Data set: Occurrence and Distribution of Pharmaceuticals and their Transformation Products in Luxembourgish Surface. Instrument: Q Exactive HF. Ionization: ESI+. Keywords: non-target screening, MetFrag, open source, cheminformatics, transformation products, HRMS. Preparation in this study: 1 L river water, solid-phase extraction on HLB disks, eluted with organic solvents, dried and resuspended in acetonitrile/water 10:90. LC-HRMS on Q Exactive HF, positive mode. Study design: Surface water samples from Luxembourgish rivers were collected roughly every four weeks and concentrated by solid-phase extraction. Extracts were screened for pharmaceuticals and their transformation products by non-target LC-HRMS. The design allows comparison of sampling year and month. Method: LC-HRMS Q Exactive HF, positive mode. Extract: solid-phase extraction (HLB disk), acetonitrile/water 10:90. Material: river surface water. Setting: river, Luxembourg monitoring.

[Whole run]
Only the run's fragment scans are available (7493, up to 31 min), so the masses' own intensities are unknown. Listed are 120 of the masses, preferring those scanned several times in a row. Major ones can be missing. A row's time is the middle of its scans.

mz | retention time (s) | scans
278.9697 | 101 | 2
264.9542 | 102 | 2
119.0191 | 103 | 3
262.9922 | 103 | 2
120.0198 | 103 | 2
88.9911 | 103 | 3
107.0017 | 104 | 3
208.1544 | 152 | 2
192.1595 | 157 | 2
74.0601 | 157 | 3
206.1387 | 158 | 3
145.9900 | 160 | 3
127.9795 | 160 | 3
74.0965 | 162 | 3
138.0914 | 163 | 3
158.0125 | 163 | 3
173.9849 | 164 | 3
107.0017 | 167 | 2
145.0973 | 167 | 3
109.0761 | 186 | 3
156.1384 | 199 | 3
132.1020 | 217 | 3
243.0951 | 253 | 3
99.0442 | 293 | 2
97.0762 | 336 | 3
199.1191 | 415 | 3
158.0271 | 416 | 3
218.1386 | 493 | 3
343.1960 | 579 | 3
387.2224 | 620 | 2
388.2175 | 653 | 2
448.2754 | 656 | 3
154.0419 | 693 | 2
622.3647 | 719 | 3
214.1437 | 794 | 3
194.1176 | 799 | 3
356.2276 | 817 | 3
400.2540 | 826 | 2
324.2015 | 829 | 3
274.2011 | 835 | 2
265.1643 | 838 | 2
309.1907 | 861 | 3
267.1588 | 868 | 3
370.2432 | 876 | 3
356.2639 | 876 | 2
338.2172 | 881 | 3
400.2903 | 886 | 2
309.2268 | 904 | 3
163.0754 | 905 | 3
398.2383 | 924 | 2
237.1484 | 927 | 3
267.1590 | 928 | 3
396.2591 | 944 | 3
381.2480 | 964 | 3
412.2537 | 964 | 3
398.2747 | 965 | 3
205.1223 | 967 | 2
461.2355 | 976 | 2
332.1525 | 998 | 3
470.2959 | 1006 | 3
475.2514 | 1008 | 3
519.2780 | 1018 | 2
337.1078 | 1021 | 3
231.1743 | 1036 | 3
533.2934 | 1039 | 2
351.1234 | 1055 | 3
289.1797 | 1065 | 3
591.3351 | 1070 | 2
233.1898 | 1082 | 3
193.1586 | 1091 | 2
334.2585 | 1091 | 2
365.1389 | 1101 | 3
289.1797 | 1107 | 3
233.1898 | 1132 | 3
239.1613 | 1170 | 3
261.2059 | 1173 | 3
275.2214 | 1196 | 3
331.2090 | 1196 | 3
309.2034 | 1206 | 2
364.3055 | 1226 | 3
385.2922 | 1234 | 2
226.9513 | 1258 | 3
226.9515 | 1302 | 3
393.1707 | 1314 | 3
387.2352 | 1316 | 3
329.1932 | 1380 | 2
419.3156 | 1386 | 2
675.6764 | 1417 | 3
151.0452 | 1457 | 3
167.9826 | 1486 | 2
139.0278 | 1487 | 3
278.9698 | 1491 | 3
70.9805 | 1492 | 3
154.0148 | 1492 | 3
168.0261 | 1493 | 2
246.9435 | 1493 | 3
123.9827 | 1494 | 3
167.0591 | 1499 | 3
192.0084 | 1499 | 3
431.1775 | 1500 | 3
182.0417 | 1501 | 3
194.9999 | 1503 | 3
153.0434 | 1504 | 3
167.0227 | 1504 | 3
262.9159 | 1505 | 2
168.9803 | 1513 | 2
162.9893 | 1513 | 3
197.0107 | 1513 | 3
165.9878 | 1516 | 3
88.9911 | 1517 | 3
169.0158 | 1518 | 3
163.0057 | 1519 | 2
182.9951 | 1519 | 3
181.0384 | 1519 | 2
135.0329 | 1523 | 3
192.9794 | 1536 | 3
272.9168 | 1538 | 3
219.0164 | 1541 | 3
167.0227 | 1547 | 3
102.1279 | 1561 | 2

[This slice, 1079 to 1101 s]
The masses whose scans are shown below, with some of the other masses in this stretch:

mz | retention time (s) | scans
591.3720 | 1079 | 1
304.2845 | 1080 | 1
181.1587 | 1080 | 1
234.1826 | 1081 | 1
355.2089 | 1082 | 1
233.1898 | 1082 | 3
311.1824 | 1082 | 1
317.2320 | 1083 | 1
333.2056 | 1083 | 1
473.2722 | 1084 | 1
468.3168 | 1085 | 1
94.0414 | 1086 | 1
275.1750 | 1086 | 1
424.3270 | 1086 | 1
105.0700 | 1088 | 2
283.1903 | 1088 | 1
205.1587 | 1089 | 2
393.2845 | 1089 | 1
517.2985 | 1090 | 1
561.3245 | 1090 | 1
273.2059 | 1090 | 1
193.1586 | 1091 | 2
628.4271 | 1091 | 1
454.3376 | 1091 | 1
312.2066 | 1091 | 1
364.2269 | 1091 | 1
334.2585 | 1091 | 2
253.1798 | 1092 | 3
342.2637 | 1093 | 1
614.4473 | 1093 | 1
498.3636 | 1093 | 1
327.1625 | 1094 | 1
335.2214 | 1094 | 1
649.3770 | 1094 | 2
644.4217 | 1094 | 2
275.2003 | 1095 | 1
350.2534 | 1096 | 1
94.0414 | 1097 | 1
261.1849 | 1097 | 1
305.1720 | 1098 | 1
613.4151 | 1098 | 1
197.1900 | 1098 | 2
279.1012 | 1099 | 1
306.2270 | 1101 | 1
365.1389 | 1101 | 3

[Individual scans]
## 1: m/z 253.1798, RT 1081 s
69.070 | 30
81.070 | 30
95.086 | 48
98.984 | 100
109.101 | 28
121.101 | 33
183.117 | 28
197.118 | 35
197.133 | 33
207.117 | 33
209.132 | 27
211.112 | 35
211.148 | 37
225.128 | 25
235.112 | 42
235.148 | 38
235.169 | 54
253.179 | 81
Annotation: Best ion formula, uncertain: C15H25O3+.
Annotated peaks: m/z 253.179 C15H25O3+ precursor; m/z 235.169 C15H23O2+ (H2O lost); m/z 197.118 C11H17O3+ (C4H8 lost); m/z 183.117 C14H15+; m/z 121.101 C9H13+ (C6H12O3 lost); m/z 109.101 C8H13+ (C7H12O3 lost); m/z 95.086 C7H11+ (C8H14O3 lost); m/z 81.070 C6H9+ (C9H16O3 lost); m/z 69.070 C5H9+ (C10H16O3 lost)

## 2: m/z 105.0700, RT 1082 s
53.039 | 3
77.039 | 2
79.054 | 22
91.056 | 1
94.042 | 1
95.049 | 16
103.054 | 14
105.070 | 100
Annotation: Composition C8H9+; not identified further.

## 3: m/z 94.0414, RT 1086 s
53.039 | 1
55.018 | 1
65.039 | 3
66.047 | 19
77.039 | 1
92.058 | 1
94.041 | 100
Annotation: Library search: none. No formula scored well. Neutral losses: CO to 66.047. By mass alone: 65.039 C5H5+, 53.039 C4H5+.

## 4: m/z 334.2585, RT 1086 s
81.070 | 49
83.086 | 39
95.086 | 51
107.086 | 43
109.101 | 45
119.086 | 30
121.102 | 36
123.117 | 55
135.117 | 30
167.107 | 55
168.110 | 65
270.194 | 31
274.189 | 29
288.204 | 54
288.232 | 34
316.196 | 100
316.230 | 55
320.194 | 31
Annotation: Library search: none. No formula scored well. By mass alone: 123.117 C9H15+, 121.102 C9H13+, 119.086 C9H11+, 109.101 C8H13+, 107.086 C8H11+, 95.086 C7H11+, 83.086 C6H11+, 81.070 C6H9+.

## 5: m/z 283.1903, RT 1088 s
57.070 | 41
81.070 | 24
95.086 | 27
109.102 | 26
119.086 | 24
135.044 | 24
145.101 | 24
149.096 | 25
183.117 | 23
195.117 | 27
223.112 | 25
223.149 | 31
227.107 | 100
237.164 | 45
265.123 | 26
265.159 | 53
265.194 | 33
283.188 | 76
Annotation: Best ion formula, uncertain: C16H27O4+. This scan alone may not settle the call.

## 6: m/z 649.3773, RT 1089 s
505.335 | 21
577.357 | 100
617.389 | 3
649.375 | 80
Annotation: Ion C30H58NaO13+, likely [M+Na]+ of C30H58O13; structure open. Likely class: Carboxylic acids and derivatives. This scan alone may not settle the call.
Annotated peaks: m/z 649.375 C30H58NaO13+ precursor; m/z 505.335 C24H50NaO9+ (C6H8O4 lost)

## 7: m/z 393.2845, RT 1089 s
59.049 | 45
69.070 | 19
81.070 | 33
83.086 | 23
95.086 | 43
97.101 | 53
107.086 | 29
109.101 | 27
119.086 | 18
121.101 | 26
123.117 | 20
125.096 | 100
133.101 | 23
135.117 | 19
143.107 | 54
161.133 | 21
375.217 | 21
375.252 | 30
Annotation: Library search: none. Ranked ion formulas (unconfirmed): C20H41O7+ 0.61. The first would be C20H40O7 as [M+H]+. Under C20H41O7+: fragment formulas: 161.133 C12H17+, 143.107 C8H15O2+, 135.117 C10H15+, 133.101 C10H13+, 125.096 C8H13O+, 123.117 C9H15+, 121.101 C9H13+, 119.086 C9H11+, 109.101 C8H13+, 107.086 C8H11+, 97.101 C7H13+, 95.086 C7H11+, 83.086 C6H11+, 81.070 C6H9+, 69.070 C5H9+, 59.049 C3H7O+.

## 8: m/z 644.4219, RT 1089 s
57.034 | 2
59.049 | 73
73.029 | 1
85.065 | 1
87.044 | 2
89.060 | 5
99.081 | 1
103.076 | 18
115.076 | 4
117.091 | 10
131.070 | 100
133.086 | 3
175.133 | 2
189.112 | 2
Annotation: Elutes with scan 6, and the two masses fit one molecule, C30H58O13, as [M+Na]+ there and [M+NH4]+ here. The ion is then C30H62NO13+.
Annotated peaks: m/z 131.070 C6H11O3+; m/z 117.091 C6H13O2+; m/z 103.076 C5H11O2+; m/z 89.060 C4H9O2+; m/z 59.049 C3H7O+

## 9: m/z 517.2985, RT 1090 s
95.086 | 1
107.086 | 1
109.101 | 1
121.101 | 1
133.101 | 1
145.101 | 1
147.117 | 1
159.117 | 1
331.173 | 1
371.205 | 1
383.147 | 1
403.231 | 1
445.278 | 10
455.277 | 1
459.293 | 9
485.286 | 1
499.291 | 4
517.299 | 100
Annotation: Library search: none. Ranked ion formulas (unconfirmed): C30H45O5S+ 0.64. Under C30H45O5S+: fragments: 499.291 C30H43O4S+, 459.293 C28H43O3S+, 445.278 C27H41O3S+, 403.231 C24H35O3S+, 371.205 C23H31O2S+, 331.173 C20H27O2S+, 159.117 C12H15+, 147.117 C11H15+, 145.101 C11H13+, 133.101 C10H13+, 121.101 C9H13+, 109.101 C8H13+, 107.086 C8H11+, 95.086 C7H11+.

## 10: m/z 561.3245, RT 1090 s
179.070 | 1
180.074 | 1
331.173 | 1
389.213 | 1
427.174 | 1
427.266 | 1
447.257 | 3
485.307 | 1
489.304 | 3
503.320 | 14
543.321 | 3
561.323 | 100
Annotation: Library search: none. No formula scored well.

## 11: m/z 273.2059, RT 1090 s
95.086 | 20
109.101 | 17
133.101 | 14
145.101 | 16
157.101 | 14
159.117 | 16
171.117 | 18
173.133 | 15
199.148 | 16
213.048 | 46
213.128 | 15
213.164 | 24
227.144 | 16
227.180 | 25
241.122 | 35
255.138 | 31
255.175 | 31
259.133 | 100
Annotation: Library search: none. No formula scored well. By mass alone: 109.101 C8H13+, 95.086 C7H11+.

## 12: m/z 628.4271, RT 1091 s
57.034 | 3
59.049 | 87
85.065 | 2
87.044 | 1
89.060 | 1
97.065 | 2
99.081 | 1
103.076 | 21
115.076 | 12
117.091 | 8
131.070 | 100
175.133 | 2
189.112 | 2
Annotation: Ion C30H62NO12+, likely [M+NH4]+ of C30H58O12; structure open.
Annotated peaks: m/z 131.070 C6H11O3+; m/z 117.091 C6H13O2+; m/z 115.076 C6H11O2+; m/z 103.076 C5H11O2+; m/z 59.049 C3H7O+

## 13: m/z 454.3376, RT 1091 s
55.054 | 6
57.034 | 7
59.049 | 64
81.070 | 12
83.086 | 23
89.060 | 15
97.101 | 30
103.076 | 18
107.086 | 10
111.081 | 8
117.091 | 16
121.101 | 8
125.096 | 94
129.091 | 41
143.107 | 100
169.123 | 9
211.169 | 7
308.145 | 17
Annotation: Ion C22H48NO8+, likely [M+NH4]+ of C22H44O8; structure open.
Annotated peaks: m/z 211.169 C13H23O2+; m/z 169.123 C10H17O2+; m/z 143.107 C8H15O2+; m/z 129.091 C7H13O2+; m/z 125.096 C8H13O+; m/z 121.101 C9H13+; m/z 117.091 C6H13O2+; m/z 111.081 C7H11O+; m/z 107.086 C8H11+; m/z 103.076 C5H11O2+; m/z 97.101 C7H13+; m/z 89.060 C4H9O2+; m/z 83.086 C6H11+; m/z 81.070 C6H9+; m/z 59.049 C3H7O+; m/z 57.034 C3H5O+; m/z 55.054 C4H7+

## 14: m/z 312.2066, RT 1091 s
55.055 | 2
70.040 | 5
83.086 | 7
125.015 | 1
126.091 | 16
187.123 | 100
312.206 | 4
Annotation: Composition C19H26N3O+; not identified further.
Annotated peaks: m/z 312.206 C19H26N3O+ precursor; m/z 187.123 C12H15N2+ (C7H11NO lost); m/z 126.091 C7H12NO+ (C12H14N2 lost); m/z 83.086 C6H11+

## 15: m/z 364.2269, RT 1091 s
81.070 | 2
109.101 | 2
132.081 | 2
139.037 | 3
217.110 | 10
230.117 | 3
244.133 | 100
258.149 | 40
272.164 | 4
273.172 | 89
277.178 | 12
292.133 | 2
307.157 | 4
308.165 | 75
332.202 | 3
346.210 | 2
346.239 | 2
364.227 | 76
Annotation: Ion C24H30NO2+, likely [M+H]+ of C24H29NO2; structure open.
Annotated peaks: m/z 364.227 C24H30NO2+ precursor; m/z 308.165 C20H22NO2+ (C4H8 lost); m/z 273.172 C17H23NO2+•; m/z 258.149 C16H20NO2+ (C8H10 lost); m/z 244.133 C15H18NO2+ (C9H12 lost)

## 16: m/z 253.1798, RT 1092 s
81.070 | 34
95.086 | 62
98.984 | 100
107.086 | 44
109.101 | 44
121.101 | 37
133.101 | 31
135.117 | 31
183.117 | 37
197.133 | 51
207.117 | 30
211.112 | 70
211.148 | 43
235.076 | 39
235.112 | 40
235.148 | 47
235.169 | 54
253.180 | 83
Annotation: Ion C15H25O3+, likely [M+H]+ of C15H24O3; structure open.
Annotated peaks: m/z 253.180 C15H25O3+ precursor; m/z 235.169 C15H23O2+ (H2O lost); m/z 183.117 C14H15+; m/z 135.117 C10H15+ (C5H10O3 lost); m/z 133.101 C10H13+ (C5H12O3 lost); m/z 121.101 C9H13+ (C6H12O3 lost); m/z 109.101 C8H13+ (C7H12O3 lost); m/z 107.086 C8H11+ (C7H14O3 lost); m/z 95.086 C7H11+ (C8H14O3 lost); m/z 81.070 C6H9+ (C9H16O3 lost)

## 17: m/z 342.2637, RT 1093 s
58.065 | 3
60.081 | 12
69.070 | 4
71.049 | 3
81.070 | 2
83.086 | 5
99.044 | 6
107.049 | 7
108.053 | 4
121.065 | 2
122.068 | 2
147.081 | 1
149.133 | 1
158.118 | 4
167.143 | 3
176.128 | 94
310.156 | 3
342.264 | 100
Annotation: Best ion formula, uncertain: C19H36NO4+.
Ranked candidates for C19H36NO4 [M]+: 0.12 CCCCCCCCC=CC(=O)OC(CC[N+](C)(C)C)CC(=O)O (in silico); 0.88 other
Annotated peaks: m/z 342.264 C19H36NO4+ precursor; m/z 176.128 C8H18NO3+ (C11H18O lost); m/z 158.118 C8H16NO2+ (C11H20O2 lost); m/z 107.049 C7H7O+; m/z 99.044 C5H7O2+; m/z 83.086 C6H11+; m/z 69.070 C5H9+; m/z 60.081 C3H10N+

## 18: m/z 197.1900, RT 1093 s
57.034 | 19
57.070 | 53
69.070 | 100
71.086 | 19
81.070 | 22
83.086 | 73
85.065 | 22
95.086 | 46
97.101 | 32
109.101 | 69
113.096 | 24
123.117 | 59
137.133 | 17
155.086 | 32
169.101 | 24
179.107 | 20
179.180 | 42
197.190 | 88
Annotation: Composition C13H25O+; not identified further.
Annotated peaks: m/z 197.190 C13H25O+ precursor; m/z 179.180 C13H23+ (H2O lost); m/z 137.133 C10H17+ (C3H8O lost); m/z 123.117 C9H15+ (C4H10O lost); m/z 113.096 C7H13O+ (C6H12 lost); m/z 109.101 C8H13+ (C5H12O lost); m/z 97.101 C7H13+ (C6H12O lost); m/z 95.086 C7H11+ (C6H14O lost); m/z 85.065 C5H9O+ (C8H16 lost); m/z 83.086 C6H11+ (C7H14O lost); m/z 81.070 C6H9+ (C7H16O lost); m/z 71.086 C5H11+ (C8H14O lost); m/z 69.070 C5H9+ (C8H16O lost); m/z 57.070 C4H9+ (C9H16O lost); m/z 57.034 C3H5O+ (C10H20 lost)

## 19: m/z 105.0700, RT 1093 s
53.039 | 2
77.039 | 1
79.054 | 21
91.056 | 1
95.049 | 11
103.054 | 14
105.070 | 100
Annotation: Composition C8H9+; not identified further.

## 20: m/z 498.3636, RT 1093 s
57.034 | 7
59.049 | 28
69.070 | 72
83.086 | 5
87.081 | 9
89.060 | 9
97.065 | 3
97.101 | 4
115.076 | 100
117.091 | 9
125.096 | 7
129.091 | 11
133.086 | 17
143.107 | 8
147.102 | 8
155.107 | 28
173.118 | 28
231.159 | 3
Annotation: Best ion formula, uncertain: C24H52NO9+. The call may need more than this one scan.
Annotated peaks: m/z 173.118 C9H17O3+; m/z 155.107 C9H15O2+; m/z 147.102 C7H15O3+; m/z 143.107 C8H15O2+; m/z 133.086 C6H13O3+; m/z 129.091 C7H13O2+; m/z 125.096 C8H13O+; m/z 117.091 C6H13O2+; m/z 115.076 C6H11O2+; m/z 97.101 C7H13+; m/z 89.060 C4H9O2+; m/z 87.081 C5H11O+; m/z 83.086 C6H11+; m/z 69.070 C5H9+; m/z 59.049 C3H7O+; m/z 57.034 C3H5O+

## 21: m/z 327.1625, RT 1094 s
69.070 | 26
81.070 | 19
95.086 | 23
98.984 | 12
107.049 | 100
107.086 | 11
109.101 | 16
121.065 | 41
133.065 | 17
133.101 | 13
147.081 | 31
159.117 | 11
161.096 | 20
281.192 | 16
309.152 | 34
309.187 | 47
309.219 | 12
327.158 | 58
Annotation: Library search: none. No formula scored well. Neutral losses: H2O to 309.152. By mass alone: 159.117 C12H15+, 133.101 C10H13+, 121.065 C8H9O+, 109.101 C8H13+, 107.086 C8H11+, 107.049 C7H7O+, 95.086 C7H11+, 81.070 C6H9+, 69.070 C5H9+.

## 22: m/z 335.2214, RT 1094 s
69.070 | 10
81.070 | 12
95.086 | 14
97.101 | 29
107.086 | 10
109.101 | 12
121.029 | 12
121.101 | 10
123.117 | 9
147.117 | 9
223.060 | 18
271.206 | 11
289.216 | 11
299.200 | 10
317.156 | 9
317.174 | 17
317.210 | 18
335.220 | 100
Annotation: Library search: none. No formula scored well. Neutral losses: 2 H2O to 299.200, CH2O2 to 289.216, CH2O2 + H2O to 271.206. By mass alone: 147.117 C11H15+, 123.117 C9H15+, 121.101 C9H13+, 109.101 C8H13+, 107.086 C8H11+, 97.101 C7H13+, 95.086 C7H11+, 81.070 C6H9+, 69.070 C5H9+.

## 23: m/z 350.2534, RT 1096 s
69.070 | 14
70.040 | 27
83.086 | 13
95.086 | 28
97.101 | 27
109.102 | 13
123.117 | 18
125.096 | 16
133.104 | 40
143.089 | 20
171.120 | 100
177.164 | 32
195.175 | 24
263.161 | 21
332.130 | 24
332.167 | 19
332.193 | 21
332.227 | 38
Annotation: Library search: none. No formula scored well. By mass alone: 125.096 C8H13O+, 123.117 C9H15+, 109.102 C8H13+, 97.101 C7H13+, 95.086 C7H11+, 83.086 C6H11+, 70.040 C2H4N3+, 69.070 C5H9+.

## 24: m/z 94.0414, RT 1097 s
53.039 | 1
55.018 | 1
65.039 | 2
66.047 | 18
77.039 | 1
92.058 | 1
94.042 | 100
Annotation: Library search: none. No formula scored well. Neutral losses: CO to 66.047. By mass alone: 65.039 C5H5+.

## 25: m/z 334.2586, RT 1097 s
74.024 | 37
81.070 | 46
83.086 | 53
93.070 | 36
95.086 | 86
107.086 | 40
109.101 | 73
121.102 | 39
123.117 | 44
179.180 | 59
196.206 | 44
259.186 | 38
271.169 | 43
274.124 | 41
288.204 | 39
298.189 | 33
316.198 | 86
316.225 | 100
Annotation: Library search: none. No formula scored well. By mass alone: 123.117 C9H15+, 121.102 C9H13+, 109.101 C8H13+, 107.086 C8H11+, 95.086 C7H11+, 93.070 C7H9+, 83.086 C6H11+, 81.070 C6H9+, 74.024 C2H4NO2+.

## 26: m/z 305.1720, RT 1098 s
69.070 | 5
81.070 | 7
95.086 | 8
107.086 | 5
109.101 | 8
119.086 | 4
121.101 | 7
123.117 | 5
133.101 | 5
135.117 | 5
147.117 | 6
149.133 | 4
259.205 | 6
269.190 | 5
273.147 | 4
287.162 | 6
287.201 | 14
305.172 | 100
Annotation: Composition C16H26NaO4+; not identified further. This ion alone may not settle the call.
Annotated peaks: m/z 305.172 C16H26NaO4+ precursor; m/z 287.162 C16H24NaO3+ (H2O lost); m/z 273.147 C15H22NaO3+ (CH4O lost); m/z 149.133 C11H17+ (C5H9NaO4 lost); m/z 147.117 C11H15+ (C5H11NaO4 lost); m/z 135.117 C10H15+ (C6H11NaO4 lost); m/z 133.101 C10H13+ (C6H13NaO4 lost); m/z 123.117 C9H15+ (C7H11NaO4 lost); m/z 121.101 C9H13+ (C7H13NaO4 lost); m/z 119.086 C9H11+ (C7H15NaO4 lost); m/z 109.101 C8H13+ (C8H13NaO4 lost); m/z 107.086 C8H11+ (C8H15NaO4 lost); m/z 95.086 C7H11+; m/z 81.070 C6H9+; m/z 69.070 C5H9+

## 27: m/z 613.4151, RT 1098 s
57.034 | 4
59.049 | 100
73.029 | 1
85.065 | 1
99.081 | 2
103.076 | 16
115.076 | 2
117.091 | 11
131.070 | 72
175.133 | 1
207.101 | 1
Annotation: Composition C30H61O12+; not identified further. This ion alone may not settle the call.
Annotated peaks: m/z 131.070 C6H11O3+; m/z 117.091 C6H13O2+; m/z 103.076 C5H11O2+; m/z 59.049 C3H7O+; m/z 57.034 C3H5O+

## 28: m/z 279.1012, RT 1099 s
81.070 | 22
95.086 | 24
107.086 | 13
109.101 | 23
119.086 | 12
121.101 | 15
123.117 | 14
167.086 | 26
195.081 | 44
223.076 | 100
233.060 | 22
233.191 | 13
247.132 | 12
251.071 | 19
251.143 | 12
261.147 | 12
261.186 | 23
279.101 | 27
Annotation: Ion C18H15O3+, likely [M+H]+ of C18H14O3; structure open. This scan alone may not settle the call.
Ranked candidates for C18H14O3 [M+H]+: 0.25 2-ethoxy-3-phenylnaphthalene-1,4-dione, CCOC1=C(c2ccccc2)C(=O)c2ccccc2C1=O; 0.04 2-ethoxy-6-phenylnaphthalene-1,4-dione, CCOC1=CC(=O)c2cc(-c3ccccc3)ccc2C1=O; 0.71 other
Annotated peaks: m/z 279.101 C18H15O3+ precursor; m/z 251.071 C16H11O3+ (C2H4 lost); m/z 233.060 C16H9O2+ (C2H6O lost); m/z 223.076 C15H11O2+ (C3H4O lost); m/z 195.081 C14H11O+ (C4H4O2 lost); m/z 167.086 C13H11+ (C5H4O3 lost); m/z 81.070 C6H9+ (C12H6O3 lost)

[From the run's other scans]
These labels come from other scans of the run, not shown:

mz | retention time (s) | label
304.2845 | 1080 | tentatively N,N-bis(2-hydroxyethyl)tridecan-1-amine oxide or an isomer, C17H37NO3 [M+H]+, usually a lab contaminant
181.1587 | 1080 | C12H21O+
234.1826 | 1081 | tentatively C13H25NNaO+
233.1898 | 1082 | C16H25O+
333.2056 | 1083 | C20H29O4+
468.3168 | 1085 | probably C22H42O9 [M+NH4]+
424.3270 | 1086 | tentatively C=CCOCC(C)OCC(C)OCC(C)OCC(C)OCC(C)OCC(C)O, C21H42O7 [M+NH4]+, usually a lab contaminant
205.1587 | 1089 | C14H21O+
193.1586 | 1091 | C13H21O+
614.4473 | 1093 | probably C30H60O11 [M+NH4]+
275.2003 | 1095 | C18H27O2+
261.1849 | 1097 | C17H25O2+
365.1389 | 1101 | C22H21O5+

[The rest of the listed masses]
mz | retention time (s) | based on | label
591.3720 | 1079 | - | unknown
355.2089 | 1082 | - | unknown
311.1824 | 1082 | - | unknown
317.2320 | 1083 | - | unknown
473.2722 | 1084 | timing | probably [M+Na]+ of the molecule that gives 468.3168 (C22H42O9)
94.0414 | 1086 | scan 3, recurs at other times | unknown (perhaps background, or a peak's tail)
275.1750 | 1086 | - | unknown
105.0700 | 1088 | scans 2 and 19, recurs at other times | probably C8H9+ (perhaps background, or a peak's tail)
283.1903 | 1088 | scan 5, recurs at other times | tentatively C16H27O4+ (perhaps background, or a peak's tail)
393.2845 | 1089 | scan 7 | unknown
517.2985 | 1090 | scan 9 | unknown
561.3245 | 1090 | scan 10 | unknown
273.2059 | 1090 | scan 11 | unknown
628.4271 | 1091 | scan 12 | probably C30H58O12 [M+NH4]+
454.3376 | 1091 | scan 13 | probably C22H44O8 [M+NH4]+
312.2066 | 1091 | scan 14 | C19H26N3O+
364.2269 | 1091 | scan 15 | probably C24H29NO2 [M+H]+
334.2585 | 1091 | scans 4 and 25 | unknown
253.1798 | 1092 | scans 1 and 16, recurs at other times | probably C15H24O3 [M+H]+ (perhaps background, or a peak's tail)
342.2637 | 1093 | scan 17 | tentatively C19H36NO4+
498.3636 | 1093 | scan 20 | tentatively C24H52NO9+
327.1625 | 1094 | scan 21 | unknown
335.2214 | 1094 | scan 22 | unknown
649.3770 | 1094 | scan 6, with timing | probably [M+Na]+ of the molecule that gives 644.4217 (C30H58O13)
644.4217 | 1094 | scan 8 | probably C30H58O13 [M+NH4]+
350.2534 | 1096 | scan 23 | unknown
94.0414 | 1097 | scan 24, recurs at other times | unknown (perhaps background, or a peak's tail)
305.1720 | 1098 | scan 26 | probably C16H26NaO4+
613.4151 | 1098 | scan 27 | probably C30H61O12+
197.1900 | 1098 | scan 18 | C13H25O+
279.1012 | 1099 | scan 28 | probably C18H14O3 [M+H]+
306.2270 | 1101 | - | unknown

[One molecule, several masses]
- At 1085 s, 2 masses probably come from one molecule, C22H42O9: 468.3168 [M+NH4]+ and 473.2722 [M+Na]+.
- At 1094 s, 2 masses probably come from one molecule, C30H58O13: 644.4217 [M+NH4]+ and 649.3770 [M+Na]+.